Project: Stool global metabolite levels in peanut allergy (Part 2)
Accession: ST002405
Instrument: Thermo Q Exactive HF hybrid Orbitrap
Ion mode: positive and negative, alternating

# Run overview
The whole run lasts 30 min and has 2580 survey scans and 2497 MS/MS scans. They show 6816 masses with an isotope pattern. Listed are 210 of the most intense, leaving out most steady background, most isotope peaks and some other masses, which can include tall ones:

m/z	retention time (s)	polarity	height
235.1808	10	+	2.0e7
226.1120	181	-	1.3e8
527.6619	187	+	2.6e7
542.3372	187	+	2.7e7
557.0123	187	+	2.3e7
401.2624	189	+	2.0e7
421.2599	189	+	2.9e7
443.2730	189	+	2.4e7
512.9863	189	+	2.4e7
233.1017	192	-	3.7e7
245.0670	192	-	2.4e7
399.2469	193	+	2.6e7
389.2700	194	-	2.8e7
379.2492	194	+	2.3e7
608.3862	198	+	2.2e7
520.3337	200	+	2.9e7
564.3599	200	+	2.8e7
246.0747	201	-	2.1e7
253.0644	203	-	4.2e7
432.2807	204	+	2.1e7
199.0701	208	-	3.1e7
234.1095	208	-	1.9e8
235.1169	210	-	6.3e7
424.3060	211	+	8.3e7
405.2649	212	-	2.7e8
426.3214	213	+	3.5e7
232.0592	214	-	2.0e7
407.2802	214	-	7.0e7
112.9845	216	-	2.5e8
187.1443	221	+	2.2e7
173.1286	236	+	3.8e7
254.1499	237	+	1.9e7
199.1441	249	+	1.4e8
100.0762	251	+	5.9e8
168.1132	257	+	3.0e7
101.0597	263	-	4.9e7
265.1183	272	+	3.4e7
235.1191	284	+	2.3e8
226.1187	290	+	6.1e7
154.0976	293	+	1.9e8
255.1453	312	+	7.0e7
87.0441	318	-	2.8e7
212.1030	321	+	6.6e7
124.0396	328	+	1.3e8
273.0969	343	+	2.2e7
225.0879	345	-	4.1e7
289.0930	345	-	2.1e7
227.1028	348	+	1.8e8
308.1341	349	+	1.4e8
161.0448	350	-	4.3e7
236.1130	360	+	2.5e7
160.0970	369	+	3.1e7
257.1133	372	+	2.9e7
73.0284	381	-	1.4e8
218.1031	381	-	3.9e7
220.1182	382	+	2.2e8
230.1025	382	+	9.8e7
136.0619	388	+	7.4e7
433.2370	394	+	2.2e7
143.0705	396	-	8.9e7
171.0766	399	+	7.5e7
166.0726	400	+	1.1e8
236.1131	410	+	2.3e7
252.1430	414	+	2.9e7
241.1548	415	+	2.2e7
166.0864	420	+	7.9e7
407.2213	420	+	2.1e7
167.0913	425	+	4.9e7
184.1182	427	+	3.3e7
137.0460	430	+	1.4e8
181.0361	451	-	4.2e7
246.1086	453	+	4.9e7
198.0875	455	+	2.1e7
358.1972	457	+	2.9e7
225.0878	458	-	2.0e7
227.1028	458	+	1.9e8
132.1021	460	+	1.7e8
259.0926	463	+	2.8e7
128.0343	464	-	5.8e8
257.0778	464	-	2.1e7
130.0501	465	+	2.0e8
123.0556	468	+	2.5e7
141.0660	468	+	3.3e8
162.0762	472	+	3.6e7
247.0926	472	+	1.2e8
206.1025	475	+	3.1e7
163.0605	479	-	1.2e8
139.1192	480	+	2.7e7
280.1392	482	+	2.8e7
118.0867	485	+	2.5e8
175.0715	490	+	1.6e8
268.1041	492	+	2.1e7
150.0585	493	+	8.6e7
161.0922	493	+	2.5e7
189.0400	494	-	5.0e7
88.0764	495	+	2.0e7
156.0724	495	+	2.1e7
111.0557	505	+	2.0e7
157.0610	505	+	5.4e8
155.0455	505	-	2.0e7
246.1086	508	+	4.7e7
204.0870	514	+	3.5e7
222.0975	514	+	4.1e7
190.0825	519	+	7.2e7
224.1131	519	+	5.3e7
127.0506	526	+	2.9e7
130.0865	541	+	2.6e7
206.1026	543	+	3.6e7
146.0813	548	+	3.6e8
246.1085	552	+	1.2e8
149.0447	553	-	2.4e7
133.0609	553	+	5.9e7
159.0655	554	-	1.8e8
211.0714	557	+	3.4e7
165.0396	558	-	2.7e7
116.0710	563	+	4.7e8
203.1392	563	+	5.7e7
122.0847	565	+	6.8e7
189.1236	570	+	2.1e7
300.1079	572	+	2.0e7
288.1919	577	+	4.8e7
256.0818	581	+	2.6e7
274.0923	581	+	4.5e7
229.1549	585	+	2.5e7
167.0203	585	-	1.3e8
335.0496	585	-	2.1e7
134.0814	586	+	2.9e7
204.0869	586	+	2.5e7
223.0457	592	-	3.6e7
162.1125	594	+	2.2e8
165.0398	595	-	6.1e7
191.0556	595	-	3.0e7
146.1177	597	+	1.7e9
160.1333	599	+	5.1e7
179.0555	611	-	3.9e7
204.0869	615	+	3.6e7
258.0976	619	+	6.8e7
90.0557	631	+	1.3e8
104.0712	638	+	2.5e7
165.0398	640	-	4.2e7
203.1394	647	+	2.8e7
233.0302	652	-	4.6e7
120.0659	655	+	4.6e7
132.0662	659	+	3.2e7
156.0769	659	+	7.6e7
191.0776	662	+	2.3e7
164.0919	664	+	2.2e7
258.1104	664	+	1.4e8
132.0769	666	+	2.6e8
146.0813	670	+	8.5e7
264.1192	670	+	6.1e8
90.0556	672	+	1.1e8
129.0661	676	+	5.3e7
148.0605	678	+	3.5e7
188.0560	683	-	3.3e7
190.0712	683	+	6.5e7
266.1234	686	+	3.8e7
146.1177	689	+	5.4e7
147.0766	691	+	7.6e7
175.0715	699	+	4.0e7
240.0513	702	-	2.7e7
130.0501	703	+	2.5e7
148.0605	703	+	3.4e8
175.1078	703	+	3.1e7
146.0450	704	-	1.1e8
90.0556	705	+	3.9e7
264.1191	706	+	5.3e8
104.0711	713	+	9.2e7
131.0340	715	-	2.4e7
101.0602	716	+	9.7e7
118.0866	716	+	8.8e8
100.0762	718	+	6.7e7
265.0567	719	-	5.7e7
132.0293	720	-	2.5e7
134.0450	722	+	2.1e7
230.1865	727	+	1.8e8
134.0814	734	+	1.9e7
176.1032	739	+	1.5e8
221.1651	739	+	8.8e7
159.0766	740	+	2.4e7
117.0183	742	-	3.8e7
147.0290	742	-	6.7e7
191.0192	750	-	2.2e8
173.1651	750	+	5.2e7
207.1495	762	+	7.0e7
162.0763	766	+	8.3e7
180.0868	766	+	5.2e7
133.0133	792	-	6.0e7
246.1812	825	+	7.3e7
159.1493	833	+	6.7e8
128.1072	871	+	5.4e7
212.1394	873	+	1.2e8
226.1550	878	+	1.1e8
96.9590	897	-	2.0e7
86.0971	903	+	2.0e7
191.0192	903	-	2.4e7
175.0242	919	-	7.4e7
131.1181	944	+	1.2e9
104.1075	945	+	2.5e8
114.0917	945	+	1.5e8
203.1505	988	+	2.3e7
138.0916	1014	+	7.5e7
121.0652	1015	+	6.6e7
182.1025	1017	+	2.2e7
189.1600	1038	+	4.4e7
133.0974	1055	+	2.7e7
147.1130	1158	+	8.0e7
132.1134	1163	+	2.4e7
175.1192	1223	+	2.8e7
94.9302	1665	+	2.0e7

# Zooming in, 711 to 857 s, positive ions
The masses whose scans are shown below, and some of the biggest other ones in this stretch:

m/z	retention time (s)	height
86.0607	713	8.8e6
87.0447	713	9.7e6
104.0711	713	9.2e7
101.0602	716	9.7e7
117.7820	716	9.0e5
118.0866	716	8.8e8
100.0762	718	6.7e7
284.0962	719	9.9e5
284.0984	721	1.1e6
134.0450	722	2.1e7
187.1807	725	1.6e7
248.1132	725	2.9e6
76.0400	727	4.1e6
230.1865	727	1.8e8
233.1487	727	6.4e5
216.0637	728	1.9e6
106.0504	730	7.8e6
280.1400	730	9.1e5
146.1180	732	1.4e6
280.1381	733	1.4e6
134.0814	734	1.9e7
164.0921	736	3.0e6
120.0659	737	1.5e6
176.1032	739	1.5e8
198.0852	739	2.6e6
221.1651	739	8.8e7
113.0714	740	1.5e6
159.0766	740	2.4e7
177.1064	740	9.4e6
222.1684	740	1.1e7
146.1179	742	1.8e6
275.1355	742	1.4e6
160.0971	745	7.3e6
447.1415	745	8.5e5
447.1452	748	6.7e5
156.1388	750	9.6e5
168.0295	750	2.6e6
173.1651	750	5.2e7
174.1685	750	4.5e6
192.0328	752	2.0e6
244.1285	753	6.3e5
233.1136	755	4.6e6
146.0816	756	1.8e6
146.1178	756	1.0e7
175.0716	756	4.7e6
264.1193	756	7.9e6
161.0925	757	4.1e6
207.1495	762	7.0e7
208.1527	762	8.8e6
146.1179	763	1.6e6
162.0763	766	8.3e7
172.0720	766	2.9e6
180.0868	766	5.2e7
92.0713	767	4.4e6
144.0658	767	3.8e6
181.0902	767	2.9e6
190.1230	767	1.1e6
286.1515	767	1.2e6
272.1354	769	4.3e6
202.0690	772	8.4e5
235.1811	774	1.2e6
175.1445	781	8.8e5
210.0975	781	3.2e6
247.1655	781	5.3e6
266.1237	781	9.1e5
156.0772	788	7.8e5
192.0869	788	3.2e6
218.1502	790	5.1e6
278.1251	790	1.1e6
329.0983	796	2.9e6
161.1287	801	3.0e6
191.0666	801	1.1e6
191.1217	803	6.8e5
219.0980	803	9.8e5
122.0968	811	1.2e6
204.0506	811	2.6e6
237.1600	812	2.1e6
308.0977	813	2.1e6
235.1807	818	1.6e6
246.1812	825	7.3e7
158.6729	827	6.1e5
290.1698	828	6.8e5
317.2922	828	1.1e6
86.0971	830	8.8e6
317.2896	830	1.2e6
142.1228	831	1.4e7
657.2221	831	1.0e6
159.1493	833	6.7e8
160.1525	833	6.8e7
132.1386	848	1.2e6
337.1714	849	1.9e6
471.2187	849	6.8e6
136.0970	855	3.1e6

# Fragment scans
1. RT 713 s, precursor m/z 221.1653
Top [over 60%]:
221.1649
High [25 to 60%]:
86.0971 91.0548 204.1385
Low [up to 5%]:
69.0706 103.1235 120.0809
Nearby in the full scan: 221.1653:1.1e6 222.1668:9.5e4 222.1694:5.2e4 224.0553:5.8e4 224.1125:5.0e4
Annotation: Ion C13H21N2O+, likely [M+H]+ of C13H20N2O; structure open. Estimated probability 0.98.
Annotated peaks: 221.1649 C13H21N2O+ precursor; 204.1385 C13H18NO+ loss of NH3; 120.0809 C8H10N+; 103.1235 C5H15N2+; 91.0548 C7H7+; 86.0971 C5H12N+; 69.0706 C5H9+
Candidates for C13H20N2O [M+H]+, with the chance of each: 23% N-(5-aminopentyl)-2-phenylacetamide, NCCCCCNC(=O)Cc1ccccc1 (in silico); 77% something else

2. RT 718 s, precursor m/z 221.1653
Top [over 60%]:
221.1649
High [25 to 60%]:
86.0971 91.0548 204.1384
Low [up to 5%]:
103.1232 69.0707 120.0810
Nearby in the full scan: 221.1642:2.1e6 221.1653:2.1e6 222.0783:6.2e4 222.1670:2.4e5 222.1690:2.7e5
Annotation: Ion C13H21N2O+, likely [M+H]+ of C13H20N2O; structure open. Estimated probability 0.99. Class: Benzene and substituted derivatives.
Annotated peaks: 221.1649 C13H21N2O+ precursor; 204.1384 C13H18NO+ loss of NH3; 120.0810 C8H10N+; 103.1232 C5H15N2+; 91.0548 C7H7+; 86.0971 C5H12N+; 69.0707 C5H9+
Candidates for C13H20N2O [M+H]+, with the chance of each: 23% N-(5-aminopentyl)-2-phenylacetamide, NCCCCCNC(=O)Cc1ccccc1 (in silico); 77% something else

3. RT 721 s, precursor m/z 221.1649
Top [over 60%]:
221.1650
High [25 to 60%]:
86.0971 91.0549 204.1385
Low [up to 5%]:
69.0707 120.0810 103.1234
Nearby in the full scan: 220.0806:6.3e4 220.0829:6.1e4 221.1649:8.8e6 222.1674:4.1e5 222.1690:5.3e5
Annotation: Ion C13H21N2O+, likely [M+H]+ of C13H20N2O; structure open. Estimated probability 0.99.
Annotated peaks: 221.1650 C13H21N2O+ precursor; 204.1385 C13H18NO+ loss of NH3; 120.0810 C8H10N+; 103.1234 C5H15N2+; 91.0549 C7H7+; 86.0971 C5H12N+; 69.0707 C5H9+
Candidates for C13H20N2O [M+H]+, with the chance of each: 23% N-(5-aminopentyl)-2-phenylacetamide, NCCCCCNC(=O)Cc1ccccc1 (in silico); 77% something else

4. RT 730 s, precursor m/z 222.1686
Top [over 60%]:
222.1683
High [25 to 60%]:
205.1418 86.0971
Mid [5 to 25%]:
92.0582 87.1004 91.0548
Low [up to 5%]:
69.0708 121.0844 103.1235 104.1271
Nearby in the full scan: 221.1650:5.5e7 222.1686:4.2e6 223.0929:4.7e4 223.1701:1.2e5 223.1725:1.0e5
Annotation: Ion formula C13H21N2O+; adduct and structure open. What was isolated is the M+1 isotope of that ion.

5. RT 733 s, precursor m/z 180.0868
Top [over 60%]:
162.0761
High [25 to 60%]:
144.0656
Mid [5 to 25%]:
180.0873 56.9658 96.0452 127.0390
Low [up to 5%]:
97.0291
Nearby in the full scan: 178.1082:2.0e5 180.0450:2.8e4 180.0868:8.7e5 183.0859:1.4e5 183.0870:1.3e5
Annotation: [M+H]+ of C6H13NO5; a weak lead is Glucosamine, NC1C(O)OC(CO)C(O)C1O or something close to it. Estimated probability 0.68.
Annotated peaks: 180.0873 C6H14NO5+ precursor; 162.0761 C6H12NO4+ loss of H2O; 144.0656 C6H10NO3+ loss of 2 H2O; 127.0390 C6H7O3+ loss of 2 H2O + NH3; 97.0291 C5H5O2+; 96.0452 C5H6NO+
Candidates for C6H13NO5 [M+H]+, with the chance of each: 45% Glucosamine, NC1C(O)OC(CO)C(O)C1O; 17% 3-amino-3-deoxy-glucopyranose, NC1C(O)C(O)OC(CO)C1O; 7% 2-amino-3,4,5,6-tetrahydroxyhexanal, NC(C=O)C(O)C(O)C(O)CO; 6% 1-amino-3,4,5,6-tetrahydroxyhexan-2-one, NCC(=O)C(O)C(O)C(O)CO; 25% something else

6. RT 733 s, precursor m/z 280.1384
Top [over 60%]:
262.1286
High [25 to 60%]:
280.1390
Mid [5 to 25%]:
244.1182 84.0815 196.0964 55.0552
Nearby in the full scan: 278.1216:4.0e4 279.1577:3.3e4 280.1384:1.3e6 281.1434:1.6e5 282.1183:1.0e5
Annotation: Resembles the [M+H]+ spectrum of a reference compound (CC(CO)NC(C=O)C(O)C(O)C(O)CO, m/z 238.1285); the precursor differs by +C2H2O. Formula C11H21NO7, [M+H]+. The link is tentative.
Annotated peaks: 280.1390 C11H22NO7+ precursor; 262.1286 C11H20NO6+ loss of H2O; 244.1182 C11H18NO5+ loss of 2 H2O; 196.0964 C10H14NO3+; 84.0815 C5H10N+

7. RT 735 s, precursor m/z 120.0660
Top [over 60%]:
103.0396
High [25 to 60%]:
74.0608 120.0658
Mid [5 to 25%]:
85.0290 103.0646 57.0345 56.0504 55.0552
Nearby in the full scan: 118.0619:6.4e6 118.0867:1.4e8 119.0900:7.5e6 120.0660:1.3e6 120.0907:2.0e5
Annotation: Ion formula C4H10NO3+; adduct and structure open. Estimated probability 1.00.
Annotated peaks: 120.0658 C4H10NO3+ precursor; 103.0396 C4H7O3+ loss of NH3; 85.0290 C4H5O2+ loss of H2O + NH3; 74.0608 C3H8NO+ loss of CH2O2; 57.0345 C3H5O+ loss of CH5NO2; 56.0504 C3H6N+ loss of CH2O2 + H2O
Candidates for C4H9NO3 [M+H]+, with the chance of each: 10% 2-hydroxy-4-aminobutanoate, NCCC(O)C(=O)O; 90% something else

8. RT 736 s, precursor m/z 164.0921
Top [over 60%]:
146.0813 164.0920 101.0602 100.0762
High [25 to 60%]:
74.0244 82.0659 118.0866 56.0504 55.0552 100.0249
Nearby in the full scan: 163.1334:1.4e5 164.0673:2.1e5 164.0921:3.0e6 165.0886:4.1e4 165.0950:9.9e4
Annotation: Ion C6H14NO4+, likely [M+H]+ of C6H13NO4; structure open. Estimated probability 0.99.
Annotated peaks: 164.0920 C6H14NO4+ precursor; 146.0813 C6H12NO3+ loss of H2O; 118.0866 C5H12NO2+ loss of CH2O2; 101.0602 C5H9O2+ loss of CH5NO2; 100.0762 C5H10NO+ loss of CH2O2 + H2O; 82.0659 C5H8N+; 74.0244 C2H4NO2+ loss of C4H10O2; 56.0504 C3H6N+; 55.0552 C4H7+
Candidates for C6H13NO4 [M+H]+, with the chance of each: 15% 2-amino-5,6-dihydroxyhexanoic acid, NC(CCC(O)CO)C(=O)O; 6% 2-amino-6,6-dihydroxyhexanoic acid, NC(CCCC(O)O)C(=O)O; 79% something else

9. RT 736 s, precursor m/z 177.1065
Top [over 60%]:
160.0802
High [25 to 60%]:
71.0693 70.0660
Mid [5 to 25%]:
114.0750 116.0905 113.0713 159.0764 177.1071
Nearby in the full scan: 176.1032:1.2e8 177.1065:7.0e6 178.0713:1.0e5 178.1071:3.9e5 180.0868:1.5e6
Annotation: Ion formula C6H14N3O3+; adduct and structure open. What was isolated is the M+1 isotope of that ion.

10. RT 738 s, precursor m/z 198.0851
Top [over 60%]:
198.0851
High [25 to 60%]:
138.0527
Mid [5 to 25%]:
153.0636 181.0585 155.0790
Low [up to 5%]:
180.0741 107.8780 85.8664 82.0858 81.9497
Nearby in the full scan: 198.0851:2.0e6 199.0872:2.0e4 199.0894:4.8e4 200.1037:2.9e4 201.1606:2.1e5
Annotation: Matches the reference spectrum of Citrulline. Formula C6H13N3O3, ion [M+Na]+, structure C(=O)(O)C(N)CCCNC(N)=O.
Annotated peaks: 198.0851 C6H13N3NaO3+ precursor; 181.0585 C6H10N2NaO3+ loss of NH3; 155.0790 C5H12N2NaO2+ loss of HNCO; 153.0636 C5H10N2NaO2+ loss of CH3NO; 138.0527 C5H9NNaO2+ loss of CH4N2O

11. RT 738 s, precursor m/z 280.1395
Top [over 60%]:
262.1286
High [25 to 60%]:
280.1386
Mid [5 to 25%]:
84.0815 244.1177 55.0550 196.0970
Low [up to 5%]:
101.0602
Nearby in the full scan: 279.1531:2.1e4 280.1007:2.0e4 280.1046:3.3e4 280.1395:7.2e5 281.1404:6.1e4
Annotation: Ion C11H22NO7+, likely [M+H]+ of C11H21NO7; structure open. Estimated probability 0.93.
Annotated peaks: 280.1386 C11H22NO7+ precursor; 262.1286 C11H20NO6+ loss of H2O; 244.1177 C11H18NO5+ loss of 2 H2O; 196.0970 C10H14NO3+; 101.0602 C5H9O2+; 84.0815 C5H10N+; 55.0550 C4H7+
Candidates for C11H21NO7 [M+H]+, with the chance of each: 10% CC(C)C(NCC(=O)C(O)C(O)C(O)CO)C(=O)O; 8% N-(1-Deoxy-1-fructosyl)valine, CC(C)C(NCC1(O)OC(CO)C(O)C1O)C(=O)O; 8% N-(1-deoxy-fructopyranos-1-yl)-valine betaine, CC(C)C(NCC1(O)OCC(O)C(O)C1O)C(=O)O; 74% something else

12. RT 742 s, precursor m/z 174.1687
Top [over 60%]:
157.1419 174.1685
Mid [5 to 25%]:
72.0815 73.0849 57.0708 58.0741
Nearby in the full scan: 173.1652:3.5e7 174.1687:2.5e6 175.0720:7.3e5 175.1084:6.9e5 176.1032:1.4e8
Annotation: Ion formula C9H21N2O+; adduct and structure open. What was isolated is the M+1 isotope of that ion.

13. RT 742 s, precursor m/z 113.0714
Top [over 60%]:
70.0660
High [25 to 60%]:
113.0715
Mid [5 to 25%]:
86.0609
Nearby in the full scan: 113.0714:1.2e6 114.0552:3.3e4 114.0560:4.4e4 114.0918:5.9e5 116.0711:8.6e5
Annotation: Tentative composition C5H9N2O+. Estimated probability 0.85.
Annotated peaks: 113.0715 C5H9N2O+ precursor; 86.0609 C4H8NO+ loss of HCN; 70.0660 C4H8N+ loss of HNCO

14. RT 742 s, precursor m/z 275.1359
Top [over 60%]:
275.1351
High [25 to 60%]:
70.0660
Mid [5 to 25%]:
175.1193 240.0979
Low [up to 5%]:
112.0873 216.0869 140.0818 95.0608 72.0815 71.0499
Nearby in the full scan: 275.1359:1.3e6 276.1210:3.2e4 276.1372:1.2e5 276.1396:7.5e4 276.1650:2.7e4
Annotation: C10H18N4O5, [M+H]+: 5-carbamimidamido-2-(3-carboxypropanoylamino)pentanoic acid or an isomer (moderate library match). N=C(N)NCCCC(NC(=O)CCC(=O)O)C(=O)O.
Annotated peaks: 275.1351 C10H19N4O5+ precursor; 240.0979 C10H14N3O4+ loss of H2O + NH3; 216.0869 C9H14NO5+ loss of CH5N3; 175.1193 C6H15N4O2+; 140.0818 C6H10N3O+; 112.0873 C5H10N3+; 95.0608 C5H7N2+; 70.0660 C4H8N+

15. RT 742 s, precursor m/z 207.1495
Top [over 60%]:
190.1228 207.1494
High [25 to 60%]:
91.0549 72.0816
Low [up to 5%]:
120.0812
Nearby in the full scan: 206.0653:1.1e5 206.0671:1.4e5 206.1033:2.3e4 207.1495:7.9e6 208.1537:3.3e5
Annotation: Ion C12H19N2O+, likely [M+H]+ of C12H18N2O; structure open. Estimated probability 1.00.
Annotated peaks: 207.1494 C12H19N2O+ precursor; 190.1228 C12H16NO+ loss of NH3; 120.0812 C8H10N+ loss of C4H9NO; 91.0549 C7H7+; 72.0816 C4H10N+
Candidates for C12H18N2O [M+H]+, with the chance of each: 22% N-(4-aminobutyl)-2-phenylacetamide, NCCCCNC(=O)Cc1ccccc1 (in silico); 78% something else

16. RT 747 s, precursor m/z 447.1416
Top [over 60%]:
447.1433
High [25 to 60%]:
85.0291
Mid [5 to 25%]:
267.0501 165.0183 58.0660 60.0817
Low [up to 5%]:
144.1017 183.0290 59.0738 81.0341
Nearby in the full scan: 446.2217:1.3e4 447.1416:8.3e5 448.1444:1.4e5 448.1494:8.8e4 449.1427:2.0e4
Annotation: Low-mass fragments fit 85.0291 C4H5O2+, 81.0341 C5H5O+, 60.0817 C3H10N+, 58.0660 C3H8N+. Possible markers: 85.0291 (the acylcarnitine marker). Candidate ion formulas, none certain: C21H23N2O9+ 0.13; C22H27N2O4S2+ 0.08. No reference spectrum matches.

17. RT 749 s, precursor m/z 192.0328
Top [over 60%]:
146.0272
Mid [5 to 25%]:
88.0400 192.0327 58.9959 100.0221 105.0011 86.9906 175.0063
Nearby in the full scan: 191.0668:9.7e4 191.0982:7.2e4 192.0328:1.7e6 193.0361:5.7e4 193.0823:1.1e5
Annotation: [M+H]+ of C6H9NO4S; best candidate, uncertain: 2-methyl-1,3-thiazolidine-2,4-dicarboxylic acid, CC1(C(=O)O)NC(C(=O)O)CS1. Estimated probability 0.60. Class: Carboxylic acids and derivatives.
Annotated peaks: 192.0327 C6H10NO4S+ precursor; 175.0063 C6H7O4S+ loss of NH3; 146.0272 C5H8NO2S+ loss of CH2O2; 105.0011 C3H5O2S+ loss of C3H5NO2; 100.0221 C4H6NS+ loss of C2H4O4; 88.0400 C3H6NO2+; 86.9906 C3H3OS+; 58.9959 C2H3S+
Candidates for C6H9NO4S [M+H]+, with the chance of each: 60% 2-methyl-1,3-thiazolidine-2,4-dicarboxylic acid, CC1(C(=O)O)NC(C(=O)O)CS1; 6% 2-(carboxymethyl)-1,3-thiazolidine-4-carboxylic acid, O=C(O)CC1NC(C(=O)O)CS1; 6% thiomorpholine-3,5-dicarboxylic acid, O=C(O)C1CSCC(C(=O)O)N1; 5% thiomorpholine-2,5-dicarboxylic acid, O=C(O)C1CSC(C(=O)O)CN1; 4% 2-methyl-1,3-thiazolidine-2,5-dicarboxylic acid, CC1(C(=O)O)NCC(C(=O)O)S1; 19% something else

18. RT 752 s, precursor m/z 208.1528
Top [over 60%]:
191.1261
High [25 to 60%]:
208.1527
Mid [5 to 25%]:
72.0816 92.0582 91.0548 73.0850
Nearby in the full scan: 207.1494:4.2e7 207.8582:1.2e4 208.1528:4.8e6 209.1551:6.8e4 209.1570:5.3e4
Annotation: Ion formula C12H19N2O+; adduct and structure open. What was isolated is the M+1 isotope of that ion.

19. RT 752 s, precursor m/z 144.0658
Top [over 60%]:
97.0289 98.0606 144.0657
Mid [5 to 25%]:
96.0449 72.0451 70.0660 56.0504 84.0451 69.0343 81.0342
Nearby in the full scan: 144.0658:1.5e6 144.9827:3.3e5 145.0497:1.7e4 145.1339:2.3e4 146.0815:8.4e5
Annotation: This mass peaks at the same time as that of scan 5, and the two masses fit one molecule, C6H13NO5, as [M+H]+ there and [M+H-2H2O]+ here. So this ion is probably C6H10NO3+.
Annotated peaks: 144.0657 C6H10NO3+ precursor; 98.0606 C5H8NO+ loss of CH2O2; 97.0289 C5H5O2+ loss of CH5NO; 96.0449 C5H6NO+ loss of CH4O2; 84.0451 C4H6NO+ loss of C2H4O2; 81.0342 C5H5O+ loss of CH5NO2; 72.0451 C3H6NO+ loss of C3H4O2; 70.0660 C4H8N+ loss of C2H2O3; 69.0343 C4H5O+ loss of C2H5NO2; 56.0504 C3H6N+ loss of C3H4O3

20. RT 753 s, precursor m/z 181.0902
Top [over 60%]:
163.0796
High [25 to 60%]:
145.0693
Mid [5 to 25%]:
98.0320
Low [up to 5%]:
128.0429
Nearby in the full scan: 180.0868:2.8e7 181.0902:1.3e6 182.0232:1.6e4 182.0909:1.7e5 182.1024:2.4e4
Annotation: Losses from the precursor: H2O to 163.0796, 2 H2O to 145.0693. No formula scored well. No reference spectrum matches.

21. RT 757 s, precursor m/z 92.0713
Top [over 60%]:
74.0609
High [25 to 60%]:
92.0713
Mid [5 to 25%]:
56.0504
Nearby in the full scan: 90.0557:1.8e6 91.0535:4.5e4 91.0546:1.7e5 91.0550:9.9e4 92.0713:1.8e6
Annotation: Ion C3H10NO2+, likely [M+H]+ of C3H9NO2; structure open. Estimated probability 0.79.
Annotated peaks: 92.0713 C3H10NO2+ precursor; 74.0609 C3H8NO+ loss of H2O; 56.0504 C3H6N+ loss of 2 H2O
Candidates for C3H9NO2 [M+H]+, with the chance of each: 27% 2-aminopropane-1,2-diol, CC(N)(O)CO; 4% 3-aminopropane-1,2-diol, NCC(O)CO; 4% Serinol, NC(CO)CO; 65% something else

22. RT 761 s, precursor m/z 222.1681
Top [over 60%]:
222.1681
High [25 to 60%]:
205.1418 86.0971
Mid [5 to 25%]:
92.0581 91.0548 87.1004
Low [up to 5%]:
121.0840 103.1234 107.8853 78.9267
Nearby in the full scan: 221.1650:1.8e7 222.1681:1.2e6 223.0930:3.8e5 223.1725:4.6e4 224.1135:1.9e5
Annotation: Losses from the precursor: NH3 to 205.1418. Low-mass fragments fit 103.1234 C5H15N2+. No formula scored well. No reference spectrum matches.

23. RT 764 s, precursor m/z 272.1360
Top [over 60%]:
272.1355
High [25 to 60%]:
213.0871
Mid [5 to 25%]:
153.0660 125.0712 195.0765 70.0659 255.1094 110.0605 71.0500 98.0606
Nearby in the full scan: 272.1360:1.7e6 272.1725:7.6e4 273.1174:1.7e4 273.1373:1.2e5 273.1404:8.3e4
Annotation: Ion C10H18N5O4+, likely [M+H]+ of C10H17N5O4; structure open. Estimated probability 0.96. Class: Carboxylic acids and derivatives.
Annotated peaks: 272.1355 C10H18N5O4+ precursor; 255.1094 C10H15N4O4+ loss of NH3; 213.0871 C9H13N2O4+ loss of CH5N3; 195.0765 C9H11N2O3+ loss of CH7N3O; 153.0660 C7H9N2O2+; 125.0712 C6H9N2O+; 110.0605 C6H8NO+; 98.0606 C5H8NO+; 71.0500 C4H7O+; 70.0659 C4H8N+
Candidates for C10H17N5O4 [M+H]+, with the chance of each: 39% cyclo(L-arginyl-aspartyl), N=C(N)NCCCC1NC(=O)C(CC(=O)O)NC1=O; 61% something else

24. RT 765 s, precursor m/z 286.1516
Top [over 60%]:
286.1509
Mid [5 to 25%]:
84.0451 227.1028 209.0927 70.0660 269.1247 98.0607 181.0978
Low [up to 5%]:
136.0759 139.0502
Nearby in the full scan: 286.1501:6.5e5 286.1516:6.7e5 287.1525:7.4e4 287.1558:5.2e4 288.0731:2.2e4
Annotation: Ion C11H20N5O4+, likely [M+H]+ of C11H19N5O4; structure open. Estimated probability 0.97.
Annotated peaks: 286.1509 C11H20N5O4+ precursor; 269.1247 C11H17N4O4+ loss of NH3; 227.1028 C10H15N2O4+ loss of CH5N3; 209.0927 C10H13N2O3+ loss of CH7N3O; 181.0978 C9H13N2O2+; 139.0502 C6H7N2O2+; 136.0759 C8H10NO+; 98.0607 C5H8NO+; 84.0451 C4H6NO+; 70.0660 C4H8N+
Candidates for C11H19N5O4 [M+H]+, with the chance of each: 48% cyclo(L-arginyl-glutamyl), N=C(N)NCCCC1NC(=O)C(CCC(=O)O)NC1=O; 52% something else

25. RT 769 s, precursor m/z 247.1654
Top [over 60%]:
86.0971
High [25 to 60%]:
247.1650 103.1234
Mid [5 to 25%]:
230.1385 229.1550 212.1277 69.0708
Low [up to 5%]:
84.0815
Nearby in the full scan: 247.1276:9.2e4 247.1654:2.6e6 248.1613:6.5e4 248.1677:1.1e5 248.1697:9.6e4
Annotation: Ion C11H23N2O4+, likely [M+H]+ of C11H22N2O4; structure open. Estimated probability 0.88.
Annotated peaks: 247.1650 C11H23N2O4+ precursor; 230.1385 C11H20NO4+ loss of NH3; 229.1550 C11H21N2O3+ loss of H2O; 212.1277 C11H18NO3+ loss of H2O + NH3; 103.1234 C5H15N2+; 86.0971 C5H12N+; 84.0815 C5H10N+; 69.0708 C5H9+
Candidates for C11H22N2O4 [M+H]+, with the chance of each: 19% 2-(5-aminopentylamino)hexanedioic acid, NCCCCCNC(CCCC(=O)O)C(=O)O; 10% NCCCCCNC(=O)CCCC(O)C(=O)O (in silico); 71% something else

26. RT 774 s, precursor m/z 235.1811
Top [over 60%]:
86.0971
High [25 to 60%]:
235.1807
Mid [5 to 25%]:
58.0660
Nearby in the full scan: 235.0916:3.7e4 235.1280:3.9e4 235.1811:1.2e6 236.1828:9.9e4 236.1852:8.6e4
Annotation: Ion C14H23N2O+, likely [M+H]+ of C14H22N2O; structure open. Estimated probability 0.84.
Annotated peaks: 235.1807 C14H23N2O+ precursor; 86.0971 C5H12N+; 58.0660 C3H8N+
Candidates for C14H22N2O [M+H]+, with the chance of each: 10% 2-(diethylamino)-N-(2-phenylethyl)acetamide, CCN(CC)CC(=O)NCCc1ccccc1; 90% something else

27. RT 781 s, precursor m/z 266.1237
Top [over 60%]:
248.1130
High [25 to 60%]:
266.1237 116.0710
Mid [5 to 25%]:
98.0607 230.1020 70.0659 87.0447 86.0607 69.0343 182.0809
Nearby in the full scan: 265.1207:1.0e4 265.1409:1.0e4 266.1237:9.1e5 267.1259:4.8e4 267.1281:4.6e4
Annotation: Ion C10H20NO7+, likely [M+H]+ of C10H19NO7; structure open. Estimated probability 0.97.
Annotated peaks: 266.1237 C10H20NO7+ precursor; 248.1130 C10H18NO6+ loss of H2O; 230.1020 C10H16NO5+ loss of 2 H2O; 182.0809 C9H12NO3+; 116.0710 C5H10NO2+; 98.0607 C5H8NO+; 87.0447 C4H7O2+; 86.0607 C4H8NO+; 70.0659 C4H8N+; 69.0343 C4H5O+
Candidates for C10H19NO7 [M+H]+, with the chance of each: 30% 1-[(3-carboxypropyl)amino]-1-deoxy-fructofuranose, O=C(O)CCCNCC1(O)OC(CO)C(O)C1O; 9% O=C(O)CCCNCC1(O)OCC(O)C(O)C1O; 6% O=C(O)CCCNC1C(O)OC(CO)C(O)C1O; 4% O=C(O)CCCNCC(=O)C(O)C(O)C(O)CO; 3% O=C(O)CCCNCC1OC(O)(CO)C(O)C1O; 48% something else

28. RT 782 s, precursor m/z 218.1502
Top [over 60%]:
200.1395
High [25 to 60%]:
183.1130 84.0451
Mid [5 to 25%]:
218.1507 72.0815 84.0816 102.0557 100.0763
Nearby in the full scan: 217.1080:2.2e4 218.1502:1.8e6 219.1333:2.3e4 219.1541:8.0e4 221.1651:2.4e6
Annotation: Ion formula C9H20N3O3+; adduct and structure open. Estimated probability 0.99.
Annotated peaks: 218.1507 C9H20N3O3+ precursor; 200.1395 C9H18N3O2+ loss of H2O; 183.1130 C9H15N2O2+ loss of H2O + NH3; 102.0557 C4H8NO2+; 100.0763 C5H10NO+; 84.0816 C5H10N+; 84.0451 C4H6NO+; 72.0815 C4H10N+

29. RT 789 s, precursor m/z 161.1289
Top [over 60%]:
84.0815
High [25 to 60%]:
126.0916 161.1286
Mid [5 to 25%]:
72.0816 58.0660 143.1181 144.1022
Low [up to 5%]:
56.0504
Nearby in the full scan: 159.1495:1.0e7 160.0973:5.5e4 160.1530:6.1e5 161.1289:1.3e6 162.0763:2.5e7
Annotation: Ion formula C7H17N2O2+; adduct and structure open. Estimated probability 0.99. Class: Carboxylic acids and derivatives.
Annotated peaks: 161.1286 C7H17N2O2+ precursor; 144.1022 C7H14NO2+ loss of NH3; 143.1181 C7H15N2O+ loss of H2O; 126.0916 C7H12NO+ loss of H2O + NH3; 84.0815 C5H10N+ loss of C2H7NO2; 72.0816 C4H10N+ loss of C3H7NO2; 58.0660 C3H8N+; 56.0504 C3H6N+

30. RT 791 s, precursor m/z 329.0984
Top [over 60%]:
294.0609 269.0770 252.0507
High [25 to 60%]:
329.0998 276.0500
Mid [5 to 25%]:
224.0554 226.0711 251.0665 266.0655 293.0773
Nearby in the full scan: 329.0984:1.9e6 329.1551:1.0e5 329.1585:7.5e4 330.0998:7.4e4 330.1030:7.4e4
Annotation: C13H17N2O8+ fits the precursor's mass; [M+H]+ of C13H16N2O8. Structure not assigned.
Annotated peaks: 329.0998 C13H17N2O8+ precursor; 294.0609 C13H12NO7+ loss of H2O + NH3; 293.0773 C13H13N2O6+ loss of 2 H2O; 276.0500 C13H10NO6+ loss of 2 H2O + NH3; 269.0770 C11H13N2O6+ loss of C2H4O2; 266.0655 C12H12NO6+ loss of CH5NO2; 252.0507 C11H10NO6+ loss of C2H7NO2; 251.0665 C11H11N2O5+ loss of C2H6O3; 226.0711 C10H12NO5+; 224.0554 C10H10NO5+

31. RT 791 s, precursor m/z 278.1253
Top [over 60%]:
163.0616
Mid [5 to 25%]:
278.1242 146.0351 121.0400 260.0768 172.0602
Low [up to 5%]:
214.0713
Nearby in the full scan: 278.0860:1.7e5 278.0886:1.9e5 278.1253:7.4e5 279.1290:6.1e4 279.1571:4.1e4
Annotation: [M+H]+ of C12H15N5O3, probably Queuine, Nc1nc2[nH]cc(CNC3C=CC(O)C3O)c2c(=O)[nH]1. Estimated probability 0.81.
Annotated peaks: 278.1242 C12H16N5O3+ precursor; 214.0713 C10H8N5O+; 163.0616 C7H7N4O+ (*Cc1c[nH]c2nc(N)[nH]c(=O)c12); 146.0351 C7H4N3O+; 121.0400 C6H5N2O+
Candidates for C12H15N5O3 [M+H]+, with the chance of each: 81% Queuine, Nc1nc2[nH]cc(CNC3C=CC(O)C3O)c2c(=O)[nH]1; 19% something else

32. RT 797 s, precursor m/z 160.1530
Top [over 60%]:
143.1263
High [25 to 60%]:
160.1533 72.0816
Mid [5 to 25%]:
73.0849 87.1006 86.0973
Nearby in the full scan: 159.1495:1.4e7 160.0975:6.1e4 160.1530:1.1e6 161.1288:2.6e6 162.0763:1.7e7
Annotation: Ion formula C8H19N2O+; adduct and structure open. What was isolated is the M+1 isotope of that ion.

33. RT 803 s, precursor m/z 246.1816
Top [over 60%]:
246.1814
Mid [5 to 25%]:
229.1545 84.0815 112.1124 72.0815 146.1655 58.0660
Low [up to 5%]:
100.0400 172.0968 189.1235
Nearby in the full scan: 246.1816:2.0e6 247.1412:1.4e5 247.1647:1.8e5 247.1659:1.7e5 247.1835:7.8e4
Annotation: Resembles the [M+H]+ spectrum of N8-Acetylspermidine (CC(=O)NCCCCNCCCN, m/z 188.1757); the precursor differs by +C2H2O2. Formula C11H23N3O3, [M+H]+. The formula is firmer than the structure.
Annotated peaks: 246.1814 C11H24N3O3+ precursor; 229.1545 C11H21N2O3+ loss of NH3; 189.1235 C8H17N2O3+ loss of C3H7N; 172.0968 C8H14NO3+ loss of C3H10N2; 112.1124 C7H14N+; 84.0815 C5H10N+; 72.0815 C4H10N+; 58.0660 C3H8N+

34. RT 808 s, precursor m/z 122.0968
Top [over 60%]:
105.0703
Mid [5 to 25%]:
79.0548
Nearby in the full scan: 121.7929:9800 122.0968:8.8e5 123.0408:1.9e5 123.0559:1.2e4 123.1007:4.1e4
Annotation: Ion formula C8H12N+; adduct and structure open. Estimated probability 1.00.
Annotated peaks: 105.0703 C8H9+ loss of NH3; 79.0548 C6H7+ loss of C2H5N

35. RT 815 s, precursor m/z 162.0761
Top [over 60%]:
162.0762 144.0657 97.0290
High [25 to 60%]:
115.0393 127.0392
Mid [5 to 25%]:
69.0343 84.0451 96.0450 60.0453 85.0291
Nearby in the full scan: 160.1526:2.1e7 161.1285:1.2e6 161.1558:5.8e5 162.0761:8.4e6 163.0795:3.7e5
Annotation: This mass peaks at the same time as that of scan 5, and together they fit one molecule, C6H13NO5, as [M+H]+ there and [M+H-H2O]+ here. The ion is then C6H12NO4+.
Annotated peaks: 162.0762 C6H12NO4+ precursor; 144.0657 C6H10NO3+ loss of H2O; 127.0392 C6H7O3+ loss of H2O + NH3; 115.0393 C5H7O3+ loss of CH5NO; 97.0290 C5H5O2+; 96.0450 C5H6NO+; 85.0291 C4H5O2+ loss of C2H7NO2; 84.0451 C4H6NO+ loss of C2H6O3; 69.0343 C4H5O+ loss of C2H7NO3; 60.0453 C2H6NO+

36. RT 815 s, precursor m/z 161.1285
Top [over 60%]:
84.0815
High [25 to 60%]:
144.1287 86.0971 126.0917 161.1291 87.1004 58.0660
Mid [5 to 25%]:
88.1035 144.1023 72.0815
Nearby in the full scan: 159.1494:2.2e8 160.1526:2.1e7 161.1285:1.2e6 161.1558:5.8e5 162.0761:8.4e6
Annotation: Ion formula C7H17N2O2+; adduct and structure open. Estimated probability 0.98.
Annotated peaks: 161.1291 C7H17N2O2+ precursor; 144.1023 C7H14NO2+ loss of NH3; 126.0917 C7H12NO+ loss of H2O + NH3; 86.0971 C5H12N+ loss of C2H5NO2; 84.0815 C5H10N+ loss of C2H7NO2; 72.0815 C4H10N+ loss of C3H7NO2; 58.0660 C3H8N+

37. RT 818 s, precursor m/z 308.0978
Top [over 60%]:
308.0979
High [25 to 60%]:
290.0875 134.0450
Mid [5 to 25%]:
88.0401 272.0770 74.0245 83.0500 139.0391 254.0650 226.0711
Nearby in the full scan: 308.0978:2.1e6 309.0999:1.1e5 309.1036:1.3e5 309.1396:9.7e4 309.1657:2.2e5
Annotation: Formula only (level 4): ion C11H18NO9+; adduct uncertain.
Annotated peaks: 308.0979 C11H18NO9+ precursor; 290.0875 C11H16NO8+ loss of H2O; 272.0770 C11H14NO7+ loss of 2 H2O; 254.0650 C11H12NO6+ loss of 3 H2O; 226.0711 C10H12NO5+; 139.0391 C7H7O3+; 134.0450 C4H8NO4+; 88.0401 C3H6NO2+; 83.0500 C5H7O+; 74.0245 C2H4NO2+

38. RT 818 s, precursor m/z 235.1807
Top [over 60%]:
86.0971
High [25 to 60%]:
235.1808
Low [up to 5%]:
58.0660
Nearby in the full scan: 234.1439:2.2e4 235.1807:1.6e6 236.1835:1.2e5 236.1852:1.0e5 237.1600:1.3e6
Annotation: Ion C14H23N2O+, likely [M+H]+ of C14H22N2O; structure open. Estimated probability 0.84.
Annotated peaks: 235.1808 C14H23N2O+ precursor; 86.0971 C5H12N+; 58.0660 C3H8N+

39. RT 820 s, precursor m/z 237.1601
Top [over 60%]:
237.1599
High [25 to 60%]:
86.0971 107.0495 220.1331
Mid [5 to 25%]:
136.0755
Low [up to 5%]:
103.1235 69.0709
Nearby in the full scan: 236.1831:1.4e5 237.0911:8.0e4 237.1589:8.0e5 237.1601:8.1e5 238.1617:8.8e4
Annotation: [M+H]+ of C13H20N2O2; best candidate, uncertain: N-(5-aminopentyl)-2-(2-hydroxyphenyl)acetamide, NCCCCCNC(=O)Cc1ccccc1O. Estimated probability 0.65. Class: Benzene and substituted derivatives. The spectrum may be mixed.
Annotated peaks: 237.1599 C13H21N2O2+ precursor; 220.1331 C13H18NO2+ loss of NH3; 136.0755 C8H10NO+; 107.0495 C7H7O+; 103.1235 C5H15N2+; 86.0971 C5H12N+; 69.0709 C5H9+
Candidates for C13H20N2O2 [M+H]+, with the chance of each: 65% N-(5-aminopentyl)-2-(2-hydroxyphenyl)acetamide, NCCCCCNC(=O)Cc1ccccc1O; 35% something else

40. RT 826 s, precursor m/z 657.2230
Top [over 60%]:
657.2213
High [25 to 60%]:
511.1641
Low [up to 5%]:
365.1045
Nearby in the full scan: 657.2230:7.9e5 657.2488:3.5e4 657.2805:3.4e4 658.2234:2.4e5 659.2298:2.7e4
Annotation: Tentative composition C24H42NaO19+. Estimated probability 0.76. Class: Organooxygen compounds.
Annotated peaks: 657.2213 C24H42NaO19+ precursor; 511.1641 C18H32NaO15+; 365.1045 C12H22NaO11+

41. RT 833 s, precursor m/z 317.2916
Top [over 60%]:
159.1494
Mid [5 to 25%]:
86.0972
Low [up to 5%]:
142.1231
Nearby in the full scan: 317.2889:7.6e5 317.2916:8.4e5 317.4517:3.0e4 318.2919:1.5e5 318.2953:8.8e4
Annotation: Ion formula C16H37N4O2+; adduct and structure open. Estimated probability 0.99.
Annotated peaks: 159.1494 C8H19N2O+; 142.1231 C8H16NO+; 86.0972 C5H12N+

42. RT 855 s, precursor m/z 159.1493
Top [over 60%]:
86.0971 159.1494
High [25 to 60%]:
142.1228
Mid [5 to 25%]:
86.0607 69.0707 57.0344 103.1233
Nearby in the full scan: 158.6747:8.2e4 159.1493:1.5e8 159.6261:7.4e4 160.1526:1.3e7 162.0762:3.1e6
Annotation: [M+H]+ of C3:0 Cadaverine (C8H18N2O); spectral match. CCC(=O)NCCCCCN.
Annotated peaks: 159.1494 C8H19N2O+ precursor; 142.1228 C8H16NO+ loss of NH3; 103.1233 C5H15N2+ (*NCCCCCN); 86.0971 C5H12N+ (*CCCCCN); 86.0607 C4H8NO+ (*CNC(=O)CC); 69.0707 C5H9+ loss of C3H10N2O; 57.0344 C3H5O+

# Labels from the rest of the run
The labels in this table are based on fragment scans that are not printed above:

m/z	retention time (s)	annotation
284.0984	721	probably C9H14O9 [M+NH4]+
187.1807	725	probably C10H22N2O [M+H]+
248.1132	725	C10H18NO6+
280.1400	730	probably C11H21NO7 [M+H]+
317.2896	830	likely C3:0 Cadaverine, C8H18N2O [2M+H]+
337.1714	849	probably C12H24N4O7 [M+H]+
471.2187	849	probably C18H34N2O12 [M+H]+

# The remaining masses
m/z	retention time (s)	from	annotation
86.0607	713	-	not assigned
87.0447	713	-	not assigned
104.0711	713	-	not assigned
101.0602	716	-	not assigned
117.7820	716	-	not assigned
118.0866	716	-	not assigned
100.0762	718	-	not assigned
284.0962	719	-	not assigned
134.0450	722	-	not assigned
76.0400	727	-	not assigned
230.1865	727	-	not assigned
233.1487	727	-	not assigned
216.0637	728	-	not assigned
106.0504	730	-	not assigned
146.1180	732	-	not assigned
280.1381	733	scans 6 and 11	probably C11H21NO7 [M+H]+
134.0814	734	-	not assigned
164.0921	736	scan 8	probably C6H13NO4 [M+H]+
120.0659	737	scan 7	C4H10NO3+
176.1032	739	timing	probably [M+H]+ of the molecule that gives 198.0852 (putatively Citrulline)
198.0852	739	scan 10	putatively Citrulline, C6H13N3O3 [M+Na]+
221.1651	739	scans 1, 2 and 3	probably C13H20N2O [M+H]+
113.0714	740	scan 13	tentatively C5H9N2O+
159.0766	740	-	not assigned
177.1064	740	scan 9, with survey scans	probably an isotope peak of 176.1032
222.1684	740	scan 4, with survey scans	probably an isotope peak of 221.1651
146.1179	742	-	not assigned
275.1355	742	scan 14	tentatively 5-carbamimidamido-2-(3-carboxypropanoylamino)pentanoic acid or an isomer, C10H18N4O5 [M+H]+
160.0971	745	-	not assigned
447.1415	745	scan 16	not assigned
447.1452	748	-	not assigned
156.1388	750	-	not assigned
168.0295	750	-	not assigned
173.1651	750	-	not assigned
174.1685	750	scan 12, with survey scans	probably an isotope peak of 173.1651
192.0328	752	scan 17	tentatively 2-methyl-1,3-thiazolidine-2,4-dicarboxylic acid, C6H9NO4S [M+H]+
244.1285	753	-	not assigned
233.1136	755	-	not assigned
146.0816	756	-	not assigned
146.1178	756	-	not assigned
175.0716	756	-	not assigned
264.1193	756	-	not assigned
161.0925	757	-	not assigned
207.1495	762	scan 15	probably C12H18N2O [M+H]+
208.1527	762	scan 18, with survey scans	probably an isotope peak of 207.1495
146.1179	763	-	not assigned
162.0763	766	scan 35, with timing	probably [M+H-H2O]+ of the molecule that gives 180.0868 (tentatively Glucosamine or an isomer)
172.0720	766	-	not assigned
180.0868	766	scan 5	tentatively Glucosamine or an isomer, C6H13NO5 [M+H]+
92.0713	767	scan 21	probably C3H9NO2 [M+H]+
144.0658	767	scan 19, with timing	probably [M+H-2H2O]+ of the molecule that gives 180.0868 (tentatively Glucosamine or an isomer)
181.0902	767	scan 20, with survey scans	probably an isotope peak of 180.0868
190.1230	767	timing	probably [M+H-NH3]+ of the molecule that gives 207.1495 (C12H18N2O)
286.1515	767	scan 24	probably C11H19N5O4 [M+H]+
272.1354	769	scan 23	probably C10H17N5O4 [M+H]+
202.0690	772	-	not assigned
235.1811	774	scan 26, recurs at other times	probably C14H22N2O [M+H]+ (perhaps background, or a peak's tail)
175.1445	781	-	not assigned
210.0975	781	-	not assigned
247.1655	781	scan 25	probably C11H22N2O4 [M+H]+
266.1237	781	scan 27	probably C10H19NO7 [M+H]+
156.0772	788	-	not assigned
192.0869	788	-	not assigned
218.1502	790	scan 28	C9H20N3O3+
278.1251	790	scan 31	likely Queuine, C12H15N5O3 [M+H]+
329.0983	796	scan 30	probably C13H16N2O8 [M+H]+
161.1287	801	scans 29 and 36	C7H17N2O2+
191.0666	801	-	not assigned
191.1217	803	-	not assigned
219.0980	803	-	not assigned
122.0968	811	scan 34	C8H12N+
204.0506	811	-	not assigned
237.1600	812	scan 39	tentatively N-(5-aminopentyl)-2-(2-hydroxyphenyl)acetamide, C13H20N2O2 [M+H]+ (the spectrum may be mixed)
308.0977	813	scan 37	C11H18NO9+
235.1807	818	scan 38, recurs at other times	probably C14H22N2O [M+H]+ (perhaps background, or a peak's tail)
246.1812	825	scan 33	probably C11H23N3O3 [M+H]+
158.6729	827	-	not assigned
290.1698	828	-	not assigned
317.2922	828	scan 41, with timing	probably [2M+H]+ of the molecule that gives 159.1493 (putatively C3:0 Cadaverine)
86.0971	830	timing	probably an in-source fragment of the molecule that gives 159.1493 (putatively C3:0 Cadaverine)
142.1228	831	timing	probably [M+H-NH3]+ of the molecule that gives 159.1493 (putatively C3:0 Cadaverine)
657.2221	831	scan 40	tentatively C24H42NaO19+
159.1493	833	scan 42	putatively C3:0 Cadaverine, C8H18N2O [M+H]+
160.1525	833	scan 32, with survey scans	probably an isotope peak of 159.1493
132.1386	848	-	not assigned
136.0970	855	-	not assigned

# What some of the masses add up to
- At 739 s, 2 masses probably come from one molecule, putatively Citrulline (C6H13N3O3): 198.0852 [M+Na]+ and 176.1032 [M+H]+.
- At 762 s, 2 masses probably come from one molecule, C12H18N2O: 207.1495 [M+H]+ and 190.1230 [M+H-NH3]+.
- At 766 s, 3 masses probably come from one molecule, tentatively Glucosamine or an isomer (C6H13NO5): 180.0868 [M+H]+, 162.0763 [M+H-H2O]+ and 144.0658 [M+H-2H2O]+.
- At 833 s, 4 masses probably come from one molecule, putatively C3:0 Cadaverine (C8H18N2O): 159.1493 [M+H]+, 317.2922 [2M+H]+, 142.1228 [M+H-NH3]+ and 86.0971 fragment.